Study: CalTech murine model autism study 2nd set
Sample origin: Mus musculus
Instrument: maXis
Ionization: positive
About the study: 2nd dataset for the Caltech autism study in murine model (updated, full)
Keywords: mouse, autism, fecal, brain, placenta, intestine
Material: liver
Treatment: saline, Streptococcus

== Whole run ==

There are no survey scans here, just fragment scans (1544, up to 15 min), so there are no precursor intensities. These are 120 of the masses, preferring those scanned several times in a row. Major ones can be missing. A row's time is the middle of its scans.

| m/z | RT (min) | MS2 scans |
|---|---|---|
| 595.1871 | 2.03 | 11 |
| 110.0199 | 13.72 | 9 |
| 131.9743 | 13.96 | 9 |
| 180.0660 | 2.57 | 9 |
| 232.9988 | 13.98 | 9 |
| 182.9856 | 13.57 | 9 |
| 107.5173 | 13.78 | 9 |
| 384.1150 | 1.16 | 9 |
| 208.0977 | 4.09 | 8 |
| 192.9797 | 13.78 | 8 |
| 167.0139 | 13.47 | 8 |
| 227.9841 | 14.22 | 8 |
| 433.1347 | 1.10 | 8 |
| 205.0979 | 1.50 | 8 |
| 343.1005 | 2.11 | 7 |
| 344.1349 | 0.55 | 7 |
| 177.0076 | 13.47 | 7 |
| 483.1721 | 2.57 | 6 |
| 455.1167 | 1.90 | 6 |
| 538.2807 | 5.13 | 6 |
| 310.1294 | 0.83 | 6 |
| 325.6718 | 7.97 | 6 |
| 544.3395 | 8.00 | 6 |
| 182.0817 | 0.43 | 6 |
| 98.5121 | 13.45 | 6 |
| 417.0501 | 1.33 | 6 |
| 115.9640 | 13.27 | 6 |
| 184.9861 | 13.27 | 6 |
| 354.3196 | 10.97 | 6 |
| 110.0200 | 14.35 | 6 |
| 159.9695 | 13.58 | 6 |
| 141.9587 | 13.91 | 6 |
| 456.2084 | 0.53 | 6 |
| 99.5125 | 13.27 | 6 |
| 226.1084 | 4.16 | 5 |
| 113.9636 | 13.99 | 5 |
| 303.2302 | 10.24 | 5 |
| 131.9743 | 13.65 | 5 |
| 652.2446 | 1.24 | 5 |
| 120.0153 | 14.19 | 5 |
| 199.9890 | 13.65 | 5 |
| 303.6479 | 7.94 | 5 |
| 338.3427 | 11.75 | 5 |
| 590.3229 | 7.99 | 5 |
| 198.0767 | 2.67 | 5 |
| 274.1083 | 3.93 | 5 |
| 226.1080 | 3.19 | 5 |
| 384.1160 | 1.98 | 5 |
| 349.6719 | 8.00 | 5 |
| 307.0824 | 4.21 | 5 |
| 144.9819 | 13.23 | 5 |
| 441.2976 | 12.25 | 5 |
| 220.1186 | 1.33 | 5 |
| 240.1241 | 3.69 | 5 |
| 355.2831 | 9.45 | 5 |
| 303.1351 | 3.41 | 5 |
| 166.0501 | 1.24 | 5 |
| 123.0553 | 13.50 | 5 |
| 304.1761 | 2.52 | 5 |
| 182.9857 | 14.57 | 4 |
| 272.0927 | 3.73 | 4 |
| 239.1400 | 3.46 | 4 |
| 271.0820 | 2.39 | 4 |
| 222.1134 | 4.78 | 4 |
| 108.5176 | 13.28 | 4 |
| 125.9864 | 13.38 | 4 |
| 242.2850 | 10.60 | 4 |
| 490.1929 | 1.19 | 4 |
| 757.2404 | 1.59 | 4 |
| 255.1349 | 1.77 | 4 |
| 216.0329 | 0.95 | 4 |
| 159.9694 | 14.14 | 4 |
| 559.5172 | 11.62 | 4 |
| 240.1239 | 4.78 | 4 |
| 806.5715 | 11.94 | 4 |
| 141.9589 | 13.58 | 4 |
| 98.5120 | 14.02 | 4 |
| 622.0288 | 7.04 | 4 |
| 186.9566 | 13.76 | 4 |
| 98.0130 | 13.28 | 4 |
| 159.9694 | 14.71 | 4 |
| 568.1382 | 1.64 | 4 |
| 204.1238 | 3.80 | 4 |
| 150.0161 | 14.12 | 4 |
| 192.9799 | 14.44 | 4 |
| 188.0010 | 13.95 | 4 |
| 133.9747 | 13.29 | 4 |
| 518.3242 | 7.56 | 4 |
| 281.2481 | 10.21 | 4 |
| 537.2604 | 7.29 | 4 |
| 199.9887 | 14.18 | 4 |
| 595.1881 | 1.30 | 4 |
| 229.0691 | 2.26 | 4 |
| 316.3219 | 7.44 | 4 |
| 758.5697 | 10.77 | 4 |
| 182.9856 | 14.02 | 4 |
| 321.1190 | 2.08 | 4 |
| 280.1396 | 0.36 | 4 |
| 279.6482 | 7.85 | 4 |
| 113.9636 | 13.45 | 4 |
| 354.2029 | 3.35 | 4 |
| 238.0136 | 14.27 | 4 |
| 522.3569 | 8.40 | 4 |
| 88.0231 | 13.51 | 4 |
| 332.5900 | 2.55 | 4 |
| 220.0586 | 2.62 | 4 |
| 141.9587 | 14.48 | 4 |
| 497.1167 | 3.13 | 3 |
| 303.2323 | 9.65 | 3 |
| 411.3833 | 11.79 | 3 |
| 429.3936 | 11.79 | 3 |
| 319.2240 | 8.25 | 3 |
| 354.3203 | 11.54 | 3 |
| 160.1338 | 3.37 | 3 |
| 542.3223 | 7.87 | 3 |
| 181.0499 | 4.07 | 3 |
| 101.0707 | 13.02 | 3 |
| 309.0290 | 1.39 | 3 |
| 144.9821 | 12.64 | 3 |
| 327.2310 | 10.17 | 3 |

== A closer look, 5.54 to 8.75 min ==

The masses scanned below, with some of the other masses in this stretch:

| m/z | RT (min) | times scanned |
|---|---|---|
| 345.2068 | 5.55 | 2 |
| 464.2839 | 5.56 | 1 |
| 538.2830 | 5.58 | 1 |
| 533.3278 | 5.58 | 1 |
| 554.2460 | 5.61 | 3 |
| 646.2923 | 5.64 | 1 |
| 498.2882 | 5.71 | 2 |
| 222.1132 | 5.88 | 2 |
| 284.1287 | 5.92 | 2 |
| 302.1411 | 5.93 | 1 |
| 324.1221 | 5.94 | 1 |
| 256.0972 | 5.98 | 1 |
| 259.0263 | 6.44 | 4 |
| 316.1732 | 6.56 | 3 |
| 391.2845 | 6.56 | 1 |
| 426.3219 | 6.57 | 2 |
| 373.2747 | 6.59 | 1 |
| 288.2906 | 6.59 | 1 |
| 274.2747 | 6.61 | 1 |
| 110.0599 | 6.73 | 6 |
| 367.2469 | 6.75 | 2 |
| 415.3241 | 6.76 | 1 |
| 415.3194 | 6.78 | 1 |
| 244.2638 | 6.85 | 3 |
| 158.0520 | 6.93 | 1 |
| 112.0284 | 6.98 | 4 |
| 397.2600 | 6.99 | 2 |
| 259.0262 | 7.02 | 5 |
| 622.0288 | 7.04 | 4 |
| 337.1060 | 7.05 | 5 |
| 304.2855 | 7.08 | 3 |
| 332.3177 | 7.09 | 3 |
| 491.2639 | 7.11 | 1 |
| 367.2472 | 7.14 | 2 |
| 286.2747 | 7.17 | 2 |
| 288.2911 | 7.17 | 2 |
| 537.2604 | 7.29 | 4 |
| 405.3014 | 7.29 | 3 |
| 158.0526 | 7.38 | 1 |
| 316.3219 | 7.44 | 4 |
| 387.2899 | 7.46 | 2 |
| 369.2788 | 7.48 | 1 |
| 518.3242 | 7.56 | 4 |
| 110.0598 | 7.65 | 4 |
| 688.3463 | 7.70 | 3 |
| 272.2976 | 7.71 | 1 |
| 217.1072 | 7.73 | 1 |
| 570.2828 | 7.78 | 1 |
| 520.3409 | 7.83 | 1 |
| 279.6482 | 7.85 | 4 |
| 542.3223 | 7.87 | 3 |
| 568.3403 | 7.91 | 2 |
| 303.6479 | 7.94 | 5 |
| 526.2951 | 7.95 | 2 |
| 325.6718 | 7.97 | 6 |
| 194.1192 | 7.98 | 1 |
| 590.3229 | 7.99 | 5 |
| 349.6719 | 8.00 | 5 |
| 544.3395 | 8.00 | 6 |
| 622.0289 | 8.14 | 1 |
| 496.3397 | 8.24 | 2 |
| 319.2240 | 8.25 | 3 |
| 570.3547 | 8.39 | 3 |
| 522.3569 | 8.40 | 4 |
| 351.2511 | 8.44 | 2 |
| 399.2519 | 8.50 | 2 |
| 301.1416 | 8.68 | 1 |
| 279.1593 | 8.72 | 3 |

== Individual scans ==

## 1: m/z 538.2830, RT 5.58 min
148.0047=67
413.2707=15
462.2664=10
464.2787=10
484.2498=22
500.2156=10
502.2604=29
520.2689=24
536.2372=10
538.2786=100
Level 3: C26H45NO7S | [M+Na]+ | Taurocholic acid or isomer | C12(C)CCC(O)CC1CC(O)C1C2CC(O)C2(C)C(C(C)CCC(O)=NCCS(=O)(=O)O)CCC12 Ambiguous: taurohyocholic acid (CC(CCC(=O)NCCS(=O)(=O)O)C1CCC2C3C(O)C(O)C4CC(O)CCC4(C)C3CCC12C) fits too. Class: Lipids and lipid-like molecules > Steroids and steroid derivatives.
Peaks: 148.0047: C2H7NNaO3S+; 520.2689: C26H43NNaO6S+ (H2O lost); 538.2786: C26H45NNaO7S+ precursor

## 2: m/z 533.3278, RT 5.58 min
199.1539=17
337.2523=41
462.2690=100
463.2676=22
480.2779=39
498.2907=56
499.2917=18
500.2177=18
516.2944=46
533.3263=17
Appears at about the same time as scan 1, and the two masses fit one molecule, C26H45NO7S, as [M+Na]+ there and [M+NH4]+ here. [M+NH4]+ of C26H45NO7S; probably Taurocholic acid, CC(CCC(=O)NCCS(=O)(=O)O)C1CCC2C3C(O)CC4CC(O)CCC4(C)C3CC(O)C12C or a near isomer. (p = 0.82). Likely class: Steroids and steroid derivatives.
Possible structures for C26H45NO7S [M+NH4]+ (probability): Taurocholic acid, CC(CCC(=O)NCCS(=O)(=O)O)C1CCC2C3C(O)CC4CC(O)CCC4(C)C3CC(O)C12C, p=0.32; CC(CCC(=O)NCCS(=O)(=O)O)C1CCC2C3(O)CCC4CC(O)CCC4(C)C3CC(O)C12C, p=0.09; CC(CCC(=O)NCCS(=O)(=O)O)C1CCC2C3C(O)CC4CC(O)CCC4(C)C3(O)CCC12C, p=0.05; CC1CC(O)CC2CC(O)C3C(CC(O)C4(C)C(C(C)CCC(=O)NCCS(=O)(=O)O)CCC34)C12, p=0.05; CC(CCC(=O)NCCS(=O)(=O)O)C1C(O)CC2C3C(O)CC4CC(O)CCC4(C)C3CCC21C, p=0.04; other, p=0.45
Peaks: 462.2690: C26H40NO4S+; 480.2779: C26H42NO5S+ (2 H2O + NH3 lost); 498.2907: C26H44NO6S+ (H2O + NH3 lost); 533.3263: C26H49N2O7S+ precursor

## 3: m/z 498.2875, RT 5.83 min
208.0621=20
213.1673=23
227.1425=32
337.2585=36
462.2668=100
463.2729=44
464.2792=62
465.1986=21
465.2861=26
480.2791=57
[M+H-H2O]+ of C26H45NO7S: Taurocholic acid, CC(CCC(=O)NCCS(=O)(=O)O)C1CCC2C3C(O)CC4CC(O)CCC4(C)C3CC(O)C12C, or an isomer much like it. (p = 0.93). Likely class: Steroids and steroid derivatives.
Possible structures (probability): Taurocholic acid, CC(CCC(=O)NCCS(=O)(=O)O)C1CCC2C3C(O)CC4CC(O)CCC4(C)C3CC(O)C12C as [M+H-H2O]+, p=0.44; CC(CCC(=O)NCCS(=O)(=O)O)C1CCC2C3=CCC4CC(O)CCC4(C)C3CC(O)C21C as [M+H]+ (in silico), p=0.03; other, p=0.53
Peaks: 208.0621: C10H10NO4+; 213.1673: C13H25S+; 227.1425: C16H19O+; 462.2668: C26H40NO4S+ (2 H2O lost); 480.2791: C26H42NO5S+ (H2O lost)

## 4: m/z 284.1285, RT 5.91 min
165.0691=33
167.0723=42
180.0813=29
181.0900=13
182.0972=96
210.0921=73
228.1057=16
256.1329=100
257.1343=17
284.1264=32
Likely formula C17H17NO3 ([M+H]+, ion C17H18NO3+). (p = 0.92).
Peaks: 165.0691: C13H9+ (C4H9NO3 lost); 167.0723: C12H9N+•; 180.0813: C13H10N+ (C4H8O3 lost); 181.0900: C13H11N+•; 182.0972: C13H12N+ (C4H6O3 lost); 210.0921: C14H12NO+ (C3H6O2 lost); 256.1329: C16H18NO2+ (CO lost); 284.1264: C17H18NO3+ precursor

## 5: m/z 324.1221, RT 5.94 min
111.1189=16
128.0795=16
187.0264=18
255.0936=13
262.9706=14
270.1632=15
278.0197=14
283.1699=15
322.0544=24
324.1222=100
Best ion formula, uncertain: C17H19NNaO4+. This ion alone may not settle the call. Much of the strong signal is not assigned to this ion.

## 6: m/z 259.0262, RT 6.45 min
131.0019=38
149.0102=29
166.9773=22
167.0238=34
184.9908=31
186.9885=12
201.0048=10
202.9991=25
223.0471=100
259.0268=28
Likely metal adduct ion. (p = 0.63)

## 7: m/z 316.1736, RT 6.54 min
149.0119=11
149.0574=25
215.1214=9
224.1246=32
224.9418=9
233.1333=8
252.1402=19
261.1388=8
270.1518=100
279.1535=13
Best ion formula, uncertain: C15H26NO6+. The call may need more than this one scan. Much of the strong signal is not assigned to this ion.

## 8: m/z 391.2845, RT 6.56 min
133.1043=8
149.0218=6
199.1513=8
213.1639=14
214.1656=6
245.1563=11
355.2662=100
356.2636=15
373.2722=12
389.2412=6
Ion formula C24H39O4+; adduct and structure open. (p = 1.00). Likely class: Steroids and steroid derivatives.
Peaks: 213.1639: C16H21+ (C8H18O4 lost); 355.2662: C24H35O2+ (2 H2O lost); 373.2722: C24H37O3+ (H2O lost)

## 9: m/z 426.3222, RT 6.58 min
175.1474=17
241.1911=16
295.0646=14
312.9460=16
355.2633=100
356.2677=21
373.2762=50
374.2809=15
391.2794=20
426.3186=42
[M+NH4]+ of C24H40O5; a weak lead is cholic acid, CC(CCC(=O)O)C1CCC2C3C(O)CC4CC(O)CCC4(C)C3CC(O)C12C or something close to it.

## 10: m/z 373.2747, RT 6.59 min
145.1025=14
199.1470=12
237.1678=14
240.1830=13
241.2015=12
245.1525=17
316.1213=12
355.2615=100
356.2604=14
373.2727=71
Elutes with scan 9, and the two masses fit one molecule, C24H40O5, as [M+NH4]+ there and [M+H-2H2O]+ here. So this ion is probably C24H37O3+.
Peaks: 145.1025: C11H13+; 199.1470: C15H19+ (C9H18O3 lost); 245.1525: C16H21O2+ (C8H16O lost); 355.2615: C24H35O2+ (H2O lost); 373.2727: C24H37O3+ precursor

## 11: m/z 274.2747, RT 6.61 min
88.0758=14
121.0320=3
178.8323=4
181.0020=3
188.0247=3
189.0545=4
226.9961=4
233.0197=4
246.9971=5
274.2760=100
Ion formula C16H36NO2+; adduct and structure open.

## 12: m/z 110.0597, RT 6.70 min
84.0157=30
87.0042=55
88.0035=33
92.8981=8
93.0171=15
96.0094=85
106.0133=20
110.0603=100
Best ion formula, uncertain: C6H8NO+. Much of the strong signal is not assigned to this ion.

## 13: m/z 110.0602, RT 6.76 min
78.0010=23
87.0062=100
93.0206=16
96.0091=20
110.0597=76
Best ion formula, uncertain: C6H8NO+. A better scan would help confirm this. Much of the strong signal is not assigned to this ion.

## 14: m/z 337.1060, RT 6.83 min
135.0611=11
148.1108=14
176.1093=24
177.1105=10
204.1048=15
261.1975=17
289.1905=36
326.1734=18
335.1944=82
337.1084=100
Unknown.

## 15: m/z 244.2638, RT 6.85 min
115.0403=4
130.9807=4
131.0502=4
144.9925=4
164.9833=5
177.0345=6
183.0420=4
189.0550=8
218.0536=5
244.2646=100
Best ion formula, uncertain: C15H34NO+. A better scan would help confirm this.

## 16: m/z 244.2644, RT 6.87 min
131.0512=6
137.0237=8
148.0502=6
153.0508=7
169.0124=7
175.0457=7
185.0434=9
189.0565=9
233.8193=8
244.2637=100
Best ion formula, uncertain: C15H34NO+. A better scan would help confirm this.

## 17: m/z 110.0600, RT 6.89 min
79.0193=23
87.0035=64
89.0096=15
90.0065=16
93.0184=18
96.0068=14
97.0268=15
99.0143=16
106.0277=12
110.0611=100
Best ion formula, uncertain: C6H8NO+. Much of the strong signal is not assigned to this ion.

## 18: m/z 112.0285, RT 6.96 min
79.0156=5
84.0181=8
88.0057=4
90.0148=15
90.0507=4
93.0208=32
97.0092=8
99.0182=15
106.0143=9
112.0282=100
No confident match or formula.

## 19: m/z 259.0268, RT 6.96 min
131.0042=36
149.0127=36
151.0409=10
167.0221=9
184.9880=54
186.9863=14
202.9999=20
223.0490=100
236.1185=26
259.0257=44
Probably not a sample metabolite as such: iron adduct ion, FeC9H15O5+. A better scan would help confirm this. (p = 0.71)

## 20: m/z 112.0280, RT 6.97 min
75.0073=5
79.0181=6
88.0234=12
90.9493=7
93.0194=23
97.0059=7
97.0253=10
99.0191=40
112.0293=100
No confident match or formula.

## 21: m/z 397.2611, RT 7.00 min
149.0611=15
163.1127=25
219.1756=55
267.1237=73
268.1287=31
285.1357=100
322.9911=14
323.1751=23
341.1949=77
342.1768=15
[M+H]+ of C22H36O6, probably CC(C)(C)c1cc(CCC(=O)OCC(CO)(CO)CO)cc(C(C)(C)C)c1O. A better scan would help confirm this. (p = 0.72).
Possible structures for C22H36O6 [M+H]+ (probability): CC(C)(C)c1cc(CCC(=O)OCC(CO)(CO)CO)cc(C(C)(C)C)c1O, p=0.72; other, p=0.28
Peaks: 149.0611: C9H9O2+; 163.1127: C11H15O+; 219.1756: C15H23O+ (C7H14O5 lost); 267.1237: C14H19O5+ (C8H18O lost); 285.1357: C14H21O6+ (C8H16 lost); 341.1949: C18H29O6+ (C4H8 lost)

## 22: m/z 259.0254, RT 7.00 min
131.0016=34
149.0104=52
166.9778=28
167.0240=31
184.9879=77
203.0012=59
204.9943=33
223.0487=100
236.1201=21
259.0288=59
Precursor loses HCl to 223.0487, 3 H2O to 204.9943.

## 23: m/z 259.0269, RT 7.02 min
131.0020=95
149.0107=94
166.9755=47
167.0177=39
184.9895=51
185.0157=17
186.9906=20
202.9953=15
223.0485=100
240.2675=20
Likely metal adduct ion. (p = 0.63)

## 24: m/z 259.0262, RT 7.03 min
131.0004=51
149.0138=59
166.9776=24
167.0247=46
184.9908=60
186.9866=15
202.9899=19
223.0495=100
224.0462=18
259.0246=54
Likely metal adduct ion. (p = 0.63)

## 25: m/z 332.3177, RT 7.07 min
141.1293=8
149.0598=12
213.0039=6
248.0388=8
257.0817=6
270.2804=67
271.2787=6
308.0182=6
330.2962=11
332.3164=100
Best ion formula, uncertain: C19H42NO3+. A better scan would help confirm this. (p = 0.78).
Peaks: 270.2804: C17H36NO+ (C2H6O2 lost); 332.3164: C19H42NO3+ precursor

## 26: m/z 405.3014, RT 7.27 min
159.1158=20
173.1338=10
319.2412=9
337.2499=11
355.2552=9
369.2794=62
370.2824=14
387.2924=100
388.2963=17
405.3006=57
Ion formula C25H41O4+; adduct and structure open. (p = 1.00). Likely class: Steroids and steroid derivatives.
Peaks: 173.1338: C13H17+; 319.2412: C24H31+; 369.2794: C25H37O2+ (2 H2O lost); 387.2924: C25H39O3+ (H2O lost); 405.3006: C25H41O4+ precursor

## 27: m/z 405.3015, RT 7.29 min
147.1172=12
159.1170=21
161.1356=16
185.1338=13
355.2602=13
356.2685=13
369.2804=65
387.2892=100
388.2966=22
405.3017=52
Ion formula C25H41O4+; adduct and structure open. (p = 0.99). Likely class: Steroids and steroid derivatives.
Peaks: 147.1172: C11H15+; 159.1170: C12H15+; 185.1338: C14H17+; 369.2804: C25H37O2+ (2 H2O lost); 387.2892: C25H39O3+ (H2O lost); 388.2966: C25H40O3+•; 405.3017: C25H41O4+ precursor

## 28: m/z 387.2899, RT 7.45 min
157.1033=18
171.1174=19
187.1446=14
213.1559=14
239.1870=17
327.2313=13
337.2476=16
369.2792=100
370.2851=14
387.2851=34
Ion formula C25H39O3+; adduct and structure open. (p = 0.97).
Peaks: 171.1174: C13H15+; 327.2313: C22H31O2+ (C3H8O lost); 369.2792: C25H37O2+ (H2O lost)

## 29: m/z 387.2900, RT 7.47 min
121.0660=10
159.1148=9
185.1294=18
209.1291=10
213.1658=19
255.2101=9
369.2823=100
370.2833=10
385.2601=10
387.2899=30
Ion formula C25H39O3+; adduct and structure open. (p = 0.99).
Peaks: 121.0660: C8H9O+; 213.1658: C16H21+ (C9H18O3 lost); 255.2101: C19H27+ (C6H12O3 lost); 369.2823: C25H37O2+ (H2O lost); 387.2899: C25H39O3+ precursor

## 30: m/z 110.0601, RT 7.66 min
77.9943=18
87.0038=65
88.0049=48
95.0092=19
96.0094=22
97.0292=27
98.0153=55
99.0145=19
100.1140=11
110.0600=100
Ion formula C6H8NO+; adduct and structure open. Much of the strong signal is not assigned to this ion.

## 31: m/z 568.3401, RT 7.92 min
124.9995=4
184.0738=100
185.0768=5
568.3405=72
Probably LPC 22:6, C30H50NO7P, as [M+H]+. (p = 0.83).
Peaks: 124.9995: C2H6O4P+; 184.0738: C5H15NO4P+; 568.3405: C30H51NO7P+ precursor

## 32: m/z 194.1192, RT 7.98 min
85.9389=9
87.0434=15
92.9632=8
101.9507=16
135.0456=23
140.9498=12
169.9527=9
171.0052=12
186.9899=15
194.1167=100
Best ion formula, uncertain: C11H16NO2+. A better scan would help confirm this.

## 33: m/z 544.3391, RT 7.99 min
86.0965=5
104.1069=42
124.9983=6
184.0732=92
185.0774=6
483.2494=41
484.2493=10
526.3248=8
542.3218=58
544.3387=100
[M+H]+ of LPC 20:4, C28H50NO7P. (p = 0.92).
Peaks: 86.0965: C5H12N+; 104.1069: C5H14NO+; 184.0732: C5H15NO4P+; 544.3387: C28H51NO7P+ precursor

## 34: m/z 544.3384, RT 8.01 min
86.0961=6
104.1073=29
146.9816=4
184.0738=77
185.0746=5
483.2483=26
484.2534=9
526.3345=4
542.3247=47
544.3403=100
[M+H]+ of LPC 20:4, C28H50NO7P. (p = 0.90).
Peaks: 86.0961: C5H12N+; 104.1073: C5H14NO+; 184.0738: C5H15NO4P+; 544.3403: C28H51NO7P+ precursor

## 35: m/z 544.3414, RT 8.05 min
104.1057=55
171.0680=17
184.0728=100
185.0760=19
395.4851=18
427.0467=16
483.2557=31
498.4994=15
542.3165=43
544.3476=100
Lipid: LPC 20:4 (C28H50NO7P, [M+H]+).
Peaks: 171.0680: C11H9NO+•; 184.0728: C5H15NO4P+

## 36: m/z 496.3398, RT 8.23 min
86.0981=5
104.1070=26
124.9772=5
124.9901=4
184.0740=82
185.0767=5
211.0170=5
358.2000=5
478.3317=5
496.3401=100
LPC 16:0, C24H50NO7P, [M+H]+; lysophosphatidylcholine by its class-specific fragments. Branching and the place of the chain on the backbone are not determined.
Peaks: 104.1070: C5H14NO+; 184.0740: C5H15NO4P+; 358.2000: C14H33NO7P+ (C10H18 lost); 478.3317: C24H49NO6P+ (H2O lost); 496.3401: C24H51NO7P+ precursor

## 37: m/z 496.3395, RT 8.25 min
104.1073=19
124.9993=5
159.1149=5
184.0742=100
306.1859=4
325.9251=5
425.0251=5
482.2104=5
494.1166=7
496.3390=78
Lipid: LPC 16:0 (C24H50NO7P, [M+H]+). Branching and the place of the chain on the backbone are not determined.
Peaks: 104.1073: C5H14NO+; 124.9993: C2H6O4P+; 184.0742: C5H15NO4P+; 496.3390: C24H51NO7P+ precursor

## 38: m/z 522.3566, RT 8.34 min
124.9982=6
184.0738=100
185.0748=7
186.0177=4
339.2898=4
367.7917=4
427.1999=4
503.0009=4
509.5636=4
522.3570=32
Ion formula C26H53NO7P+; adduct and structure open. (p = 1.00). Likely class: Glycerophospholipids.
Peaks: 184.0738: C5H15NO4P+; 339.2898: C21H39O3+ (C5H14NO4P lost); 522.3570: C26H53NO7P+ precursor

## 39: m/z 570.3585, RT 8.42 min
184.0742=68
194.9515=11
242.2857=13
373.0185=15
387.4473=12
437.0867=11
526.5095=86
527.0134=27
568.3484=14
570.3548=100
[M+H]+ of LPC 22:5, C30H52NO7P (rule-based lipid annotation). Double-bond position and branching are not determined.
Peaks: 184.0742: C5H15NO4P+; 242.2857: C16H36N+

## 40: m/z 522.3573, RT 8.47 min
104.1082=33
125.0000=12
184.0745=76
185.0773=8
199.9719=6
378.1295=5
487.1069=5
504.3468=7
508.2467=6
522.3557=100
[M+H]+ of LPC 18:1, C26H52NO7P (rule-based lipid annotation).
Peaks: 104.1082: C5H14NO+; 125.0000: C2H6O4P+; 184.0745: C5H15NO4P+; 504.3468: C26H51NO6P+ (H2O lost); 522.3557: C26H53NO7P+ precursor

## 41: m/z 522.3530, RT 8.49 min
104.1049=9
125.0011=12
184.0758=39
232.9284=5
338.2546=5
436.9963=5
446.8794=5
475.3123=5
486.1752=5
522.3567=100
Best ion formula, uncertain: C26H53NO7P+.

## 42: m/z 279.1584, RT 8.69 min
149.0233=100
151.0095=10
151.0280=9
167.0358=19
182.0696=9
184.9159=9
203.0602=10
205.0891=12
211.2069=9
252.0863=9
Likely formula C16H22O4 ([M+H]+, ion C16H23O4+). (p = 0.94). Likely class: Benzene and substituted derivatives.
Possible structures for C16H22O4 [M+H]+ (probability): Dibutyl phthalate, CCCCOC(=O)c1ccccc1C(=O)OCCCC, p=0.15; Diisobutyl phthalate, CC(C)COC(=O)c1ccccc1C(=O)OCC(C)C, p=0.04; other, p=0.81
Peaks: 149.0233: C8H5O3+ (C8H18O lost)

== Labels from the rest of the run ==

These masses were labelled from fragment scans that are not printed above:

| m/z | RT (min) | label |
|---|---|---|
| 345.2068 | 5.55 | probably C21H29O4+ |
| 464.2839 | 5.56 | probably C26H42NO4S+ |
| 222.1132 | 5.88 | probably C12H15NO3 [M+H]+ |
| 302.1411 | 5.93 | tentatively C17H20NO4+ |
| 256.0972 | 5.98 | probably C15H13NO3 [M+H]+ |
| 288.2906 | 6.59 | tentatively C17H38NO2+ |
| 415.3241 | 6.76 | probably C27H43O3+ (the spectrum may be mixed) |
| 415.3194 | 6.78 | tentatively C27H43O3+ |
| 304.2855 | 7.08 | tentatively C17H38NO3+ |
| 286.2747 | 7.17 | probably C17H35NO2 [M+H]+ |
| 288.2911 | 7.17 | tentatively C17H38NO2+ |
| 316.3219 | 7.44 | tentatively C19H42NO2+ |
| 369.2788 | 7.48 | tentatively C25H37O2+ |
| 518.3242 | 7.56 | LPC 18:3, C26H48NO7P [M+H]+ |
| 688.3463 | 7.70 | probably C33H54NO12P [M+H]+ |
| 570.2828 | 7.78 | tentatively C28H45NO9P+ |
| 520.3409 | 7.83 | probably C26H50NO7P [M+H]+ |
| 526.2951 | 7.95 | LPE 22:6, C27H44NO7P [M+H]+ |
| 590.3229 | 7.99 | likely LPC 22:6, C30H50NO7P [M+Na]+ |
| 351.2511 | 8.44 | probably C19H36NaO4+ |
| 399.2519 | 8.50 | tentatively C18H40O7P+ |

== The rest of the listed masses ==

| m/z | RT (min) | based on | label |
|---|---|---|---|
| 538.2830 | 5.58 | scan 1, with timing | probably [M+Na]+ of the molecule that gives 533.3278 (likely Taurocholic acid or an isomer) |
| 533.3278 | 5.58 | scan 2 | likely Taurocholic acid or an isomer, C26H45NO7S [M+NH4]+ |
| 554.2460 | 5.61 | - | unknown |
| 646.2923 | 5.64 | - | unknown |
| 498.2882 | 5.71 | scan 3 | Taurocholic acid or an isomer, C26H45NO7S [M+H-H2O]+ |
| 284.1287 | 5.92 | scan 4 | probably C17H17NO3 [M+H]+ |
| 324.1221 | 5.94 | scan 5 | tentatively C17H19NNaO4+ (the spectrum may be mixed) |
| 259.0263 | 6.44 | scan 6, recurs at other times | probably a metal adduct ion (perhaps background, or a peak's tail) |
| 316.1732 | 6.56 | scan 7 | tentatively C15H26NO6+ (the spectrum may be mixed) |
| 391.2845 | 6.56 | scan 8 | C24H39O4+ |
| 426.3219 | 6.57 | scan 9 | tentatively cholic acid or an isomer, C24H40O5 [M+NH4]+ |
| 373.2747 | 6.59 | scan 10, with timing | probably [M+H-2H2O]+ of the molecule that gives 426.3219 (tentatively cholic acid or an isomer) |
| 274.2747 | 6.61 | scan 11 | probably C16H36NO2+ |
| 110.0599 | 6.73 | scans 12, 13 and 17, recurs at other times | tentatively C6H8NO+ (the spectrum may be mixed) (perhaps background, or a peak's tail) |
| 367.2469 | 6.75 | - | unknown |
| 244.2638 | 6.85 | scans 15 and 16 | tentatively C15H34NO+ |
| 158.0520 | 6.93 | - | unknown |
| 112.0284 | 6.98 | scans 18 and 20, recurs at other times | unknown (perhaps background, or a peak's tail) |
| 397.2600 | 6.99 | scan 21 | likely CC(C)(C)c1cc(CCC(=O)OCC(CO)(CO)CO)cc(C(C)(C)C)c1O, C22H36O6 [M+H]+, usually a lab contaminant |
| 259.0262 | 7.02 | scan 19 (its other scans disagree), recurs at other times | probably an iron adduct ion (perhaps background, or a peak's tail) |
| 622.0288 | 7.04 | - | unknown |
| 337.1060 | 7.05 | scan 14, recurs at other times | unknown (perhaps background, or a peak's tail) |
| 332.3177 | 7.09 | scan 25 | tentatively C19H42NO3+ |
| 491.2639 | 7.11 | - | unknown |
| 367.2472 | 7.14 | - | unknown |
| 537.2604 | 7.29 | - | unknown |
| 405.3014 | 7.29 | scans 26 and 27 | C25H41O4+ |
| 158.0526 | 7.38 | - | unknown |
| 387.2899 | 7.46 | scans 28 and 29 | C25H39O3+ |
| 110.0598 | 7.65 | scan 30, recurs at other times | probably C6H8NO+ (the spectrum may be mixed) (perhaps background, or a peak's tail) |
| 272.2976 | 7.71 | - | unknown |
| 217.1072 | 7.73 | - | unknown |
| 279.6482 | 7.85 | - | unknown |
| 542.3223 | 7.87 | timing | probably [M+Na]+ of the molecule that gives 520.3409 (C26H50NO7P) |
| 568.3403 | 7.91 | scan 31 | likely LPC 22:6, C30H50NO7P [M+H]+ |
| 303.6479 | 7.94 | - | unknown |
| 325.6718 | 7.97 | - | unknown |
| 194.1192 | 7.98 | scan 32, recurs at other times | tentatively C11H16NO2+ (perhaps background, or a peak's tail) |
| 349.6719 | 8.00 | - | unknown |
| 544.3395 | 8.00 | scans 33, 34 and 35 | LPC 20:4, C28H50NO7P [M+H]+ |
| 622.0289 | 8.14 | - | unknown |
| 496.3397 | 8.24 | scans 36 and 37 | LPC 16:0, C24H50NO7P [M+H]+ |
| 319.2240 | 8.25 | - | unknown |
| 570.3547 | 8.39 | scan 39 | LPC 22:5, C30H52NO7P [M+H]+ |
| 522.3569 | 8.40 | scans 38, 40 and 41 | LPC 18:1, C26H52NO7P [M+H]+ |
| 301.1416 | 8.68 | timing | probably [M+Na]+ of the molecule that gives 279.1593 (C16H22O4) |
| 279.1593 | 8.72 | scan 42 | probably C16H22O4 [M+H]+ |

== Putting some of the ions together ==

- At 5.58 min, 2 masses probably come from one molecule, likely Taurocholic acid or an isomer (C26H45NO7S): 533.3278 [M+NH4]+ and 538.2830 [M+Na]+.
- At 6.57 min, 2 masses probably come from one molecule, tentatively cholic acid or an isomer (C24H40O5): 426.3219 [M+NH4]+ and 373.2747 [M+H-2H2O]+.
- At 7.83 min, 2 masses probably come from one molecule, C26H50NO7P: 520.3409 [M+H]+ and 542.3223 [M+Na]+.
- At 8.72 min, 2 masses probably come from one molecule, C16H22O4: 279.1593 [M+H]+ and 301.1416 [M+Na]+.